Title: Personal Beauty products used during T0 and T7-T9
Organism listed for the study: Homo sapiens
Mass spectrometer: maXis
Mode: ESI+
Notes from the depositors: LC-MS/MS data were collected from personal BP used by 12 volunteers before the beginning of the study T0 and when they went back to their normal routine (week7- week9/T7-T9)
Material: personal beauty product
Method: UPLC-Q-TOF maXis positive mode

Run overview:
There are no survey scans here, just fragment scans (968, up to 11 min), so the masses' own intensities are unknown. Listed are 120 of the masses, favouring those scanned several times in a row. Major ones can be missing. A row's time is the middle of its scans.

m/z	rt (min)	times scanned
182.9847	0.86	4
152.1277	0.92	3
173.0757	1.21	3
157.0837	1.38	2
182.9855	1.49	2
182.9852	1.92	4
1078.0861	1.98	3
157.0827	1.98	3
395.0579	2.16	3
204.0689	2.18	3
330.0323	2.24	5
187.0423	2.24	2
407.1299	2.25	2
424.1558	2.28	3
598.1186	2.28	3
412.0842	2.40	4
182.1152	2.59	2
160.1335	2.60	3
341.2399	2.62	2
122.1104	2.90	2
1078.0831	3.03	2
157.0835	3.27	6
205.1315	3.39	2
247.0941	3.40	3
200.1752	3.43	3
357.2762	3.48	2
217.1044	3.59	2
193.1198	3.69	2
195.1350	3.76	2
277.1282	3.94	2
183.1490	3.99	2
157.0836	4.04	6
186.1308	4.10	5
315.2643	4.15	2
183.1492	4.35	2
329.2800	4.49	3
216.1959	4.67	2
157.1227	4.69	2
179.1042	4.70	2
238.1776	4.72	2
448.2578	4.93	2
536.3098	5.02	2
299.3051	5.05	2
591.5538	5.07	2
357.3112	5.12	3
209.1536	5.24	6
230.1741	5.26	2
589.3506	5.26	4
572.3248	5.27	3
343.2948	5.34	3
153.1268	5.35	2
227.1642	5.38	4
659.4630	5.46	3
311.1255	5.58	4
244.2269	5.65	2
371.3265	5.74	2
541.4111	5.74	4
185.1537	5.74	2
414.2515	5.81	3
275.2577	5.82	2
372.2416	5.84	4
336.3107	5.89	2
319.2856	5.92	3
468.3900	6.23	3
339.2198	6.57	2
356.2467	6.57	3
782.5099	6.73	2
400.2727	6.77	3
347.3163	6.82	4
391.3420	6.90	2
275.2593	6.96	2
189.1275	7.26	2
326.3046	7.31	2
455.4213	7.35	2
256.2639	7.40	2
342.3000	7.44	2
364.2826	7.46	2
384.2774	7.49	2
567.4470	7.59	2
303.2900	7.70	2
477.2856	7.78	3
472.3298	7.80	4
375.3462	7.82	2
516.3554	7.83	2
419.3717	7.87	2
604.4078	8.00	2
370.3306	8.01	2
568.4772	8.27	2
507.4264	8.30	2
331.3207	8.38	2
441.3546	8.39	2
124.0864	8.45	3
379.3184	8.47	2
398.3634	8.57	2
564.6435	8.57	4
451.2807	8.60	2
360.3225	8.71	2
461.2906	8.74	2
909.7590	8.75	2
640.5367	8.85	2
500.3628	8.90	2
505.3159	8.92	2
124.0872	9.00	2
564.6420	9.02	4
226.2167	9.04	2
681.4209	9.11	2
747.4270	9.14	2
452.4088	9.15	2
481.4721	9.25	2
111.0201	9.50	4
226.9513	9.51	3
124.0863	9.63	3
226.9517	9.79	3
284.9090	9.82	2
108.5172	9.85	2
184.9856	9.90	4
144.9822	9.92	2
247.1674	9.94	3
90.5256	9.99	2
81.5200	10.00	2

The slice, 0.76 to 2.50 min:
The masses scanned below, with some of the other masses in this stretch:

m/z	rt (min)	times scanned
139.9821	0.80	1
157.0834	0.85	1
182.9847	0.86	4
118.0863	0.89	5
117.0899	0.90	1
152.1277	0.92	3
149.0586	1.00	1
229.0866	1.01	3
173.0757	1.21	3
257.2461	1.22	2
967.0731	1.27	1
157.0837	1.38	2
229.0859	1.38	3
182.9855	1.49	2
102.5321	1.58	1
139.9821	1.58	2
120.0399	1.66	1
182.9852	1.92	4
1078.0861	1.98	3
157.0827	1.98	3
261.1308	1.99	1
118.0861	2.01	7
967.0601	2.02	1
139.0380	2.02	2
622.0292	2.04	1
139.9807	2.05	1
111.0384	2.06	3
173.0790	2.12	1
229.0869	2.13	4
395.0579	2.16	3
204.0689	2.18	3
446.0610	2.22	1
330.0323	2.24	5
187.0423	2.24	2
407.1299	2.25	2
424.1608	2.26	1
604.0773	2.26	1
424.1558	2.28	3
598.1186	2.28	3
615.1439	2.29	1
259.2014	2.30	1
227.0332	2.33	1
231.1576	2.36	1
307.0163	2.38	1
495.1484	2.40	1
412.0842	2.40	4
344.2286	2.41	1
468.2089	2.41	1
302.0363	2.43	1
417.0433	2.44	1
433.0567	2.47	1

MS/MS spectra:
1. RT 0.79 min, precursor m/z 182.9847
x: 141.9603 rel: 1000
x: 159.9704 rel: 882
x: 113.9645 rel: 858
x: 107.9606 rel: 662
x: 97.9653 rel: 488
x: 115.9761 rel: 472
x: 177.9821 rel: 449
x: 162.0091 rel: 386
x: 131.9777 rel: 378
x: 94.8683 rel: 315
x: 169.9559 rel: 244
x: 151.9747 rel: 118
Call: Likely inorganic or metal-containing ion.

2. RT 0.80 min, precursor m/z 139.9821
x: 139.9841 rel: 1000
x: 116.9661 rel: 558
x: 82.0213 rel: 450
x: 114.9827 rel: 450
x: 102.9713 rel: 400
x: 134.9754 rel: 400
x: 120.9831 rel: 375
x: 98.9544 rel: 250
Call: Likely inorganic or metal-containing ion. A better scan would help confirm this.

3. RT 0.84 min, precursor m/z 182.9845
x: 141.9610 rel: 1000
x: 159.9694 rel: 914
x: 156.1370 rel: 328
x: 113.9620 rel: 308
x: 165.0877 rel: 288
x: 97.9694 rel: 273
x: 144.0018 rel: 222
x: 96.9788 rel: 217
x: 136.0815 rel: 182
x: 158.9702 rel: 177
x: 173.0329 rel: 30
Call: Likely inorganic or metal-containing ion.

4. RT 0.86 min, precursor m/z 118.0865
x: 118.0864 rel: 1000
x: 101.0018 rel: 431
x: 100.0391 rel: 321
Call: Best ion formula, uncertain: C5H12NO2+. A better scan would help confirm this.

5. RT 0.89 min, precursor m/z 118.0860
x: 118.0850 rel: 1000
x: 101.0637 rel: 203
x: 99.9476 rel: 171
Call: Best ion formula, uncertain: C5H12NO2+. A better scan would help confirm this.

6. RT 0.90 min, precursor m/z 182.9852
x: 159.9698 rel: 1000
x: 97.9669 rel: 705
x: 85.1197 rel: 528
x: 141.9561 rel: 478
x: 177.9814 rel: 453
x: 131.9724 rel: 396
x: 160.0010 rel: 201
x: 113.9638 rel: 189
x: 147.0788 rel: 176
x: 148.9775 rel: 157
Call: Likely inorganic or metal-containing ion.

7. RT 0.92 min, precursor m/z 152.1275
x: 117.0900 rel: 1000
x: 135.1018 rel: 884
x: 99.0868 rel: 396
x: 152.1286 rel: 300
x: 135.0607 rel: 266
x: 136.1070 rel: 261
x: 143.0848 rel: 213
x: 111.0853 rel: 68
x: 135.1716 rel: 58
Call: C6H18NO3+; most likely C6H14O3 as [M+NH4]+. No structure assigned. A better scan would help confirm this.
Structure candidates for C6H14O3 [M+NH4]+, most likely first: 1,1'-oxydi-2-propanol, CC(O)COCC(C)O, p=12% | 2-(2-Ethoxyethoxy)ethanol, CCOCCOCCO, p=9% | not listed, p=79%
Peaks: m/z 117.0900 C6H13O2+ loss of H2O + NH3 | m/z 135.1018 C6H15O3+ loss of NH3 | m/z 152.1286 C6H18NO3+ (precursor)

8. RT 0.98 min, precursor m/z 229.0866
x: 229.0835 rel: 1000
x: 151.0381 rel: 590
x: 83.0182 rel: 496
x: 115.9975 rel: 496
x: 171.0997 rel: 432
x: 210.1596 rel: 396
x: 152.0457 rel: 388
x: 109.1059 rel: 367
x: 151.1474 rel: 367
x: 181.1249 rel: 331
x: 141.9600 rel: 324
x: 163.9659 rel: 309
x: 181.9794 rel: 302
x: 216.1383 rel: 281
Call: Composition C14H13O3+; not identified further. A better scan would help confirm this. Much of the strong signal is not assigned to this ion.

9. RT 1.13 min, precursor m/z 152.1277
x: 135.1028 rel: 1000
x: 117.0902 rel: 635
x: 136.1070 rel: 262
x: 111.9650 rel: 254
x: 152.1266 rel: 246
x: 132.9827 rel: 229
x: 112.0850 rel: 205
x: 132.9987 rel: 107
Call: C6H18NO3+; most likely C6H14O3 as [M+NH4]+. No structure assigned. A better scan would help confirm this.
Structure candidates for C6H14O3 [M+NH4]+, most likely first: 1,1'-oxydi-2-propanol, CC(O)COCC(C)O, p=12% | poly(propylene glycol) macromolecule, CC(O)COC(C)CO, p=9% | 3-(3-hydroxypropoxy)propan-1-ol, OCCCOCCCO, p=5% | not listed, p=74%
Peaks: m/z 117.0902 C6H13O2+ loss of H2O + NH3 | m/z 135.1028 C6H15O3+ loss of NH3 | m/z 152.1266 C6H18NO3+ (precursor)

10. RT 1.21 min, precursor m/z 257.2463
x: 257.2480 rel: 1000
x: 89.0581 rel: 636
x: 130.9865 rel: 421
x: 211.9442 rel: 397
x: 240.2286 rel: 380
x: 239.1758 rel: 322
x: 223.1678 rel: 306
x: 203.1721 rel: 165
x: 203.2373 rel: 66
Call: Best ion formula, uncertain: C16H33O2+. A better scan would help confirm this. Much of the strong signal is not assigned to this ion.

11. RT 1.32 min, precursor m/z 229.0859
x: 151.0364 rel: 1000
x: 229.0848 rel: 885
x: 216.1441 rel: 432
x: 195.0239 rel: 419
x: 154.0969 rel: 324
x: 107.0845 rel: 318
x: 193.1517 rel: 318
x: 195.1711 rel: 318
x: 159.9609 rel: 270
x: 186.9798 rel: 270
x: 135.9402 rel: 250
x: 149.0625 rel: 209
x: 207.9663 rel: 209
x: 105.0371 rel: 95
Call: Composition C14H13O3+; not identified further. A better scan would help confirm this. Much of the strong signal is not assigned to this ion.

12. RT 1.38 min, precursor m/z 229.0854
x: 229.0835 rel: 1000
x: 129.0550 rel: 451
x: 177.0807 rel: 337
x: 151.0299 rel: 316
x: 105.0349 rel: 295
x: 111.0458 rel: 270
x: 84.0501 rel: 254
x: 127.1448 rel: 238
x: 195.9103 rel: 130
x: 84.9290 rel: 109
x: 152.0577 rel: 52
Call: Best ion formula, uncertain: C14H13O3+. A better scan would help confirm this.

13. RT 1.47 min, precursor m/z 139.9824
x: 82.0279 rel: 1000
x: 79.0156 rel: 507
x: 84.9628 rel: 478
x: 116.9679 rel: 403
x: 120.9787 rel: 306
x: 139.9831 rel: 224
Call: Likely inorganic or metal-containing ion. A better scan would help confirm this.

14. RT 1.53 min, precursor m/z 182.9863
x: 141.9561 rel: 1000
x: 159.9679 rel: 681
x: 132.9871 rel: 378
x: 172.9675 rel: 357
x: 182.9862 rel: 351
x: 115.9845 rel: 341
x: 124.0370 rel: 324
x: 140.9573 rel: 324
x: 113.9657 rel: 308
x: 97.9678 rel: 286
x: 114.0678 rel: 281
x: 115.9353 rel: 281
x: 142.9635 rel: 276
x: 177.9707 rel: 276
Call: Likely inorganic or metal-containing ion. A better scan would help confirm this.

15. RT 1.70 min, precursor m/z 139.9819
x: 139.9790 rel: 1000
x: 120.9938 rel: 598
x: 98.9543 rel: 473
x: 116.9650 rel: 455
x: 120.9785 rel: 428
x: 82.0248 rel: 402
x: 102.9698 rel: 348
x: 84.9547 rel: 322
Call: Likely inorganic or metal-containing ion. A better scan would help confirm this.

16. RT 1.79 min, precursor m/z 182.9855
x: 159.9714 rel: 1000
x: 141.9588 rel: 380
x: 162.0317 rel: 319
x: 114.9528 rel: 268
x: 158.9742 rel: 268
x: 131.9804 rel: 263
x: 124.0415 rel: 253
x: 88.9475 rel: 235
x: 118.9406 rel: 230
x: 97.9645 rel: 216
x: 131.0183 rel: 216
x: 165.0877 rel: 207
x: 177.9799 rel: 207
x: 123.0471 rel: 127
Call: Likely inorganic or metal-containing ion. A better scan would help confirm this.

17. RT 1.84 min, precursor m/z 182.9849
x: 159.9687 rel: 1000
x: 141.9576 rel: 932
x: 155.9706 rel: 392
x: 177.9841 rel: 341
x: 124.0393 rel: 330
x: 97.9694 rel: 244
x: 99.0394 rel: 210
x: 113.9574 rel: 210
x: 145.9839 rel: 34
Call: Likely inorganic or metal-containing ion.

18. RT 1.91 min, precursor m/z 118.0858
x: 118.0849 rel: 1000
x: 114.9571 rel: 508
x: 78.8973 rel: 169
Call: Best ion formula, uncertain: C5H12NO2+. A better scan would help confirm this.

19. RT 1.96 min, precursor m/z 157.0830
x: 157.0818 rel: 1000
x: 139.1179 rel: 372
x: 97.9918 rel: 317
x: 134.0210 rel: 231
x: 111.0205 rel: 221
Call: Best ion formula, uncertain: C6H14NaO3+. Another ion of the same compound would help confirm this.

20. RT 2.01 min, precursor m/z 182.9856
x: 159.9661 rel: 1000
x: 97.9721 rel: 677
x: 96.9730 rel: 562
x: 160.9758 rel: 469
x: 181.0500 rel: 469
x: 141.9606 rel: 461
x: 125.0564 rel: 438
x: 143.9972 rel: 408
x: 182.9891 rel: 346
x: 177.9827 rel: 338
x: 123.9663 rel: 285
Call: Likely inorganic or metal-containing ion. A better scan would help confirm this.

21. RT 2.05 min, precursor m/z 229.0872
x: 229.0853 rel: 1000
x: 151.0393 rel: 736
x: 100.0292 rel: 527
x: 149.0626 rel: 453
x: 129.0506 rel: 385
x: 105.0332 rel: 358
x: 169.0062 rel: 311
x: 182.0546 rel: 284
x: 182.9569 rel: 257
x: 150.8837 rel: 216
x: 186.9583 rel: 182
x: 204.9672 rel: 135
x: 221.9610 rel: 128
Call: Composition C14H13O3+; not identified further. A better scan would help confirm this.

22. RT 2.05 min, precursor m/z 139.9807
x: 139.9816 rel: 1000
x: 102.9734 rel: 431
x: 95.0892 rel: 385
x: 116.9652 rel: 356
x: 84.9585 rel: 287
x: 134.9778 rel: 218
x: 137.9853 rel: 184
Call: Likely inorganic or metal-containing ion. A better scan would help confirm this.

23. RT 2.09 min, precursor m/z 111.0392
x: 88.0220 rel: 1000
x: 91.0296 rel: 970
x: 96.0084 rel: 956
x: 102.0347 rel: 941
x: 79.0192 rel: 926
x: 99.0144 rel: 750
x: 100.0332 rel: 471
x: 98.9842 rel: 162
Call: No annotation.

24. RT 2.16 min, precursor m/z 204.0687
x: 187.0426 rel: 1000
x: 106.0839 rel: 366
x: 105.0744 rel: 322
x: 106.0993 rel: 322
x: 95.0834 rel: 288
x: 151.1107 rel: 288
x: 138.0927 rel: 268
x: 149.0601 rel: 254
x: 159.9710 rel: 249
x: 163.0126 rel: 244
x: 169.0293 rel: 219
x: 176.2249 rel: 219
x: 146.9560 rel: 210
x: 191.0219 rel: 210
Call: Best ion formula, uncertain: C8H14NO3S+. Another ion of the same compound would help confirm this. Much of the strong signal is not assigned to this ion.

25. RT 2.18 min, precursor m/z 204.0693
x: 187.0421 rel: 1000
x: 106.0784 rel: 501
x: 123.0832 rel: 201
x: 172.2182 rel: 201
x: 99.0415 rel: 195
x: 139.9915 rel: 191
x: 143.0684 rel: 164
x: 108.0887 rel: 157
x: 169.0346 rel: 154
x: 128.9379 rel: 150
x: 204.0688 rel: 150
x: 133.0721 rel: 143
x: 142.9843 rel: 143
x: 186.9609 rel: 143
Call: Best ion formula, uncertain: C8H14NO3S+. Another ion of the same compound would help confirm this.

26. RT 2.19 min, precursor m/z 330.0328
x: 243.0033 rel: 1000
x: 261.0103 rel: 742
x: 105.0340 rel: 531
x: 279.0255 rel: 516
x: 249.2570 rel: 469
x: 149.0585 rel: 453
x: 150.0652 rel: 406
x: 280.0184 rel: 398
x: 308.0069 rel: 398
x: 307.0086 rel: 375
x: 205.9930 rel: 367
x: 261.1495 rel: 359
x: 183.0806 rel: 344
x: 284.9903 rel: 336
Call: No annotation.

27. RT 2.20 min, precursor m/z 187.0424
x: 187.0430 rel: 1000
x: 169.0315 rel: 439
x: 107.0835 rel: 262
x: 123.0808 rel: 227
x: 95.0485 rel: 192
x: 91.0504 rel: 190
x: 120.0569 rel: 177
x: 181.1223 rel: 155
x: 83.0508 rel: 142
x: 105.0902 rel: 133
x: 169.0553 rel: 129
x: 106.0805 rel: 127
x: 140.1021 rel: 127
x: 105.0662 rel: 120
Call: C8H11O3S+; most likely C8H10O3S as [M+H]+. No structure assigned.

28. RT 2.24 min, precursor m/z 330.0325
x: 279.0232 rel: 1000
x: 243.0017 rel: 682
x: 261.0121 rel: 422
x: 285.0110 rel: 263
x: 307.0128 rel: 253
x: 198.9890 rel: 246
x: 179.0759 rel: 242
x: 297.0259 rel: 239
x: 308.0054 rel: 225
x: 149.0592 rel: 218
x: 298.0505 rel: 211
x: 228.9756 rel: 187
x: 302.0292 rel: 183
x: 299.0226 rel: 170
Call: Neutral losses: CH3NO to 285.0110.

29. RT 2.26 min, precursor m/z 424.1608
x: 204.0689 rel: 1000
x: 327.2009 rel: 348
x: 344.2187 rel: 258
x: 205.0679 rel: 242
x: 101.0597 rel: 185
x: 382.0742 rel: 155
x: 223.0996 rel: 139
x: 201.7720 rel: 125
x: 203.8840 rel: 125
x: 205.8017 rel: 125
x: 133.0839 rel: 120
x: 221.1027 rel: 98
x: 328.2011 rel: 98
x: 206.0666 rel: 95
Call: Ranked ion formulas (unconfirmed): C21H30NO4S2+ 0.18.

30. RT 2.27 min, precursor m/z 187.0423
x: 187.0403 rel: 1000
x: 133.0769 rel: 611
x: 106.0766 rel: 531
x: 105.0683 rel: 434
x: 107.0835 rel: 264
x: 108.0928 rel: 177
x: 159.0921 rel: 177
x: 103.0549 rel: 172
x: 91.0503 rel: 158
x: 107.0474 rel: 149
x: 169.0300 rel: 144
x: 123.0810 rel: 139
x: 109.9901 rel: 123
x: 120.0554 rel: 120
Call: Best ion formula, uncertain: C8H11O3S+. A better scan would help confirm this.

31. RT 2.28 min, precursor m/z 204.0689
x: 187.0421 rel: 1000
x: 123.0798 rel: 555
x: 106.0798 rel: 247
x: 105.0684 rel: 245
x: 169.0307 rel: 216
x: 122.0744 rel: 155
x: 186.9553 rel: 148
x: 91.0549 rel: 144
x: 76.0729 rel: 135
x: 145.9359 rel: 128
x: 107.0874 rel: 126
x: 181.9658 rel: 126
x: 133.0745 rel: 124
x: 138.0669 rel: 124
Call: Elutes with scan 27, and together they fit one molecule, C8H10O3S, as [M+H]+ there and [M+NH4]+ here. That would make the ion C8H14NO3S+.
Peaks: m/z 91.0549 C7H7+ | m/z 105.0684 C8H9+ | m/z 123.0798 C8H11O+ loss of H3NO2S | m/z 169.0307 C8H9O2S+ loss of H2O + NH3 | m/z 187.0421 C8H11O3S+ loss of NH3

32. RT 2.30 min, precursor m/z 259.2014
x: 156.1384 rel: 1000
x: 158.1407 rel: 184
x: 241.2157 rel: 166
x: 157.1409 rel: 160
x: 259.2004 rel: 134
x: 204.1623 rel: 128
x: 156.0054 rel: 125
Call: Ranked ion formulas (unconfirmed): C13H27N2O3+ 0.23.

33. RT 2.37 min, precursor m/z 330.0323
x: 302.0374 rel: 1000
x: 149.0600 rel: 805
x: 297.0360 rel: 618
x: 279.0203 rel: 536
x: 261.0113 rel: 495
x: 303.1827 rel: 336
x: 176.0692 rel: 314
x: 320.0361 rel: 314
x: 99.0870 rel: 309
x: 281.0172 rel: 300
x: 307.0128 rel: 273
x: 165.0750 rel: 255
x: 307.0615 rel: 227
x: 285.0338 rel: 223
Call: Neutral losses: CO to 302.0374.

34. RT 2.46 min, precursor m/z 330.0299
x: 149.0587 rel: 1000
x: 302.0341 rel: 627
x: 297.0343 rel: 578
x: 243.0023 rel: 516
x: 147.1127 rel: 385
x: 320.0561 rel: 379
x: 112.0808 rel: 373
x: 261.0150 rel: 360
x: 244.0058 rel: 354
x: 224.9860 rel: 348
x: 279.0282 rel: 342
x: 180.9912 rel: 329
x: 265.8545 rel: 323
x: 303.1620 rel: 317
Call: Neutral losses: CO to 302.0341.

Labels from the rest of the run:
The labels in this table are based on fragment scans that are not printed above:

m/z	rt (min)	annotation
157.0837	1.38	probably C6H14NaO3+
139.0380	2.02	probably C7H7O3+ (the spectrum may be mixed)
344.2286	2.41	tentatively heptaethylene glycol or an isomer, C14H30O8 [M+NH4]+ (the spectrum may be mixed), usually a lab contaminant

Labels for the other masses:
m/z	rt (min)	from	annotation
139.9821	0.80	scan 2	probably an inorganic or metal-containing ion
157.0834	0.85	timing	probably [M+Na]+ of the molecule that gives 152.1277 (C6H14O3)
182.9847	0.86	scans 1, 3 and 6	probably an inorganic or metal-containing ion
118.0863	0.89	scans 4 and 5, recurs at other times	tentatively C5H12NO2+ (perhaps background, or a peak's tail)
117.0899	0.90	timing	probably [M+H-H2O]+ of the molecule that gives 152.1277 (C6H14O3)
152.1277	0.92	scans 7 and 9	probably C6H14O3 [M+NH4]+
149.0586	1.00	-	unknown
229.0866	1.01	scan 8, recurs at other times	probably C14H13O3+ (the spectrum may be mixed) (perhaps background, or a peak's tail)
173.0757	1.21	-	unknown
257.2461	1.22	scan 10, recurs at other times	tentatively C16H33O2+ (the spectrum may be mixed) (perhaps background, or a peak's tail)
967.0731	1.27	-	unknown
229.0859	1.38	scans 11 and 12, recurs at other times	probably C14H13O3+ (the spectrum may be mixed) (perhaps background, or a peak's tail)
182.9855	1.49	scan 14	probably an inorganic or metal-containing ion
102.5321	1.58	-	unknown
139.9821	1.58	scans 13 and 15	probably an inorganic or metal-containing ion
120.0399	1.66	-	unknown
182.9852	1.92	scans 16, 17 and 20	probably an inorganic or metal-containing ion
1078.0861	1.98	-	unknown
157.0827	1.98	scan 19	tentatively C6H14NaO3+
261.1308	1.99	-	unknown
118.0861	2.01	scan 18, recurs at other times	tentatively C5H12NO2+ (perhaps background, or a peak's tail)
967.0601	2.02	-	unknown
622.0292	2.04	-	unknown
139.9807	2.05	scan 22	probably an inorganic or metal-containing ion
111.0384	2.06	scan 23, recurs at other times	unknown (perhaps background, or a peak's tail)
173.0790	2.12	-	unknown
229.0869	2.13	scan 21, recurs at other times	probably C14H13O3+ (perhaps background, or a peak's tail)
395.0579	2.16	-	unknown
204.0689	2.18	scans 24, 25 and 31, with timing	probably [M+NH4]+ of the molecule that gives 187.0423 (C8H10O3S)
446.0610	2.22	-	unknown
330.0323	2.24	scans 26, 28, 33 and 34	unknown
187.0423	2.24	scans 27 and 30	probably C8H10O3S [M+H]+
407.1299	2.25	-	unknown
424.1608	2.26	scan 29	unknown
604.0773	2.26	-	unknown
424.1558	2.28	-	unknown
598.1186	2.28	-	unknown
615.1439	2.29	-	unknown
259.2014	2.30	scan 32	unknown
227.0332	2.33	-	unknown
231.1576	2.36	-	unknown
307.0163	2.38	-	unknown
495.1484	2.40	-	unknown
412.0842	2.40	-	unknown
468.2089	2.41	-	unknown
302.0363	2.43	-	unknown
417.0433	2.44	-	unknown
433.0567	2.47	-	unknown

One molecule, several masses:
- At 0.92 min, 3 masses probably come from one molecule, C6H14O3: 152.1277 [M+NH4]+, 157.0834 [M+Na]+ and 117.0899 [M+H-H2O]+.
- At 2.24 min, 2 masses probably come from one molecule, C8H10O3S: 187.0423 [M+H]+ and 204.0689 [M+NH4]+.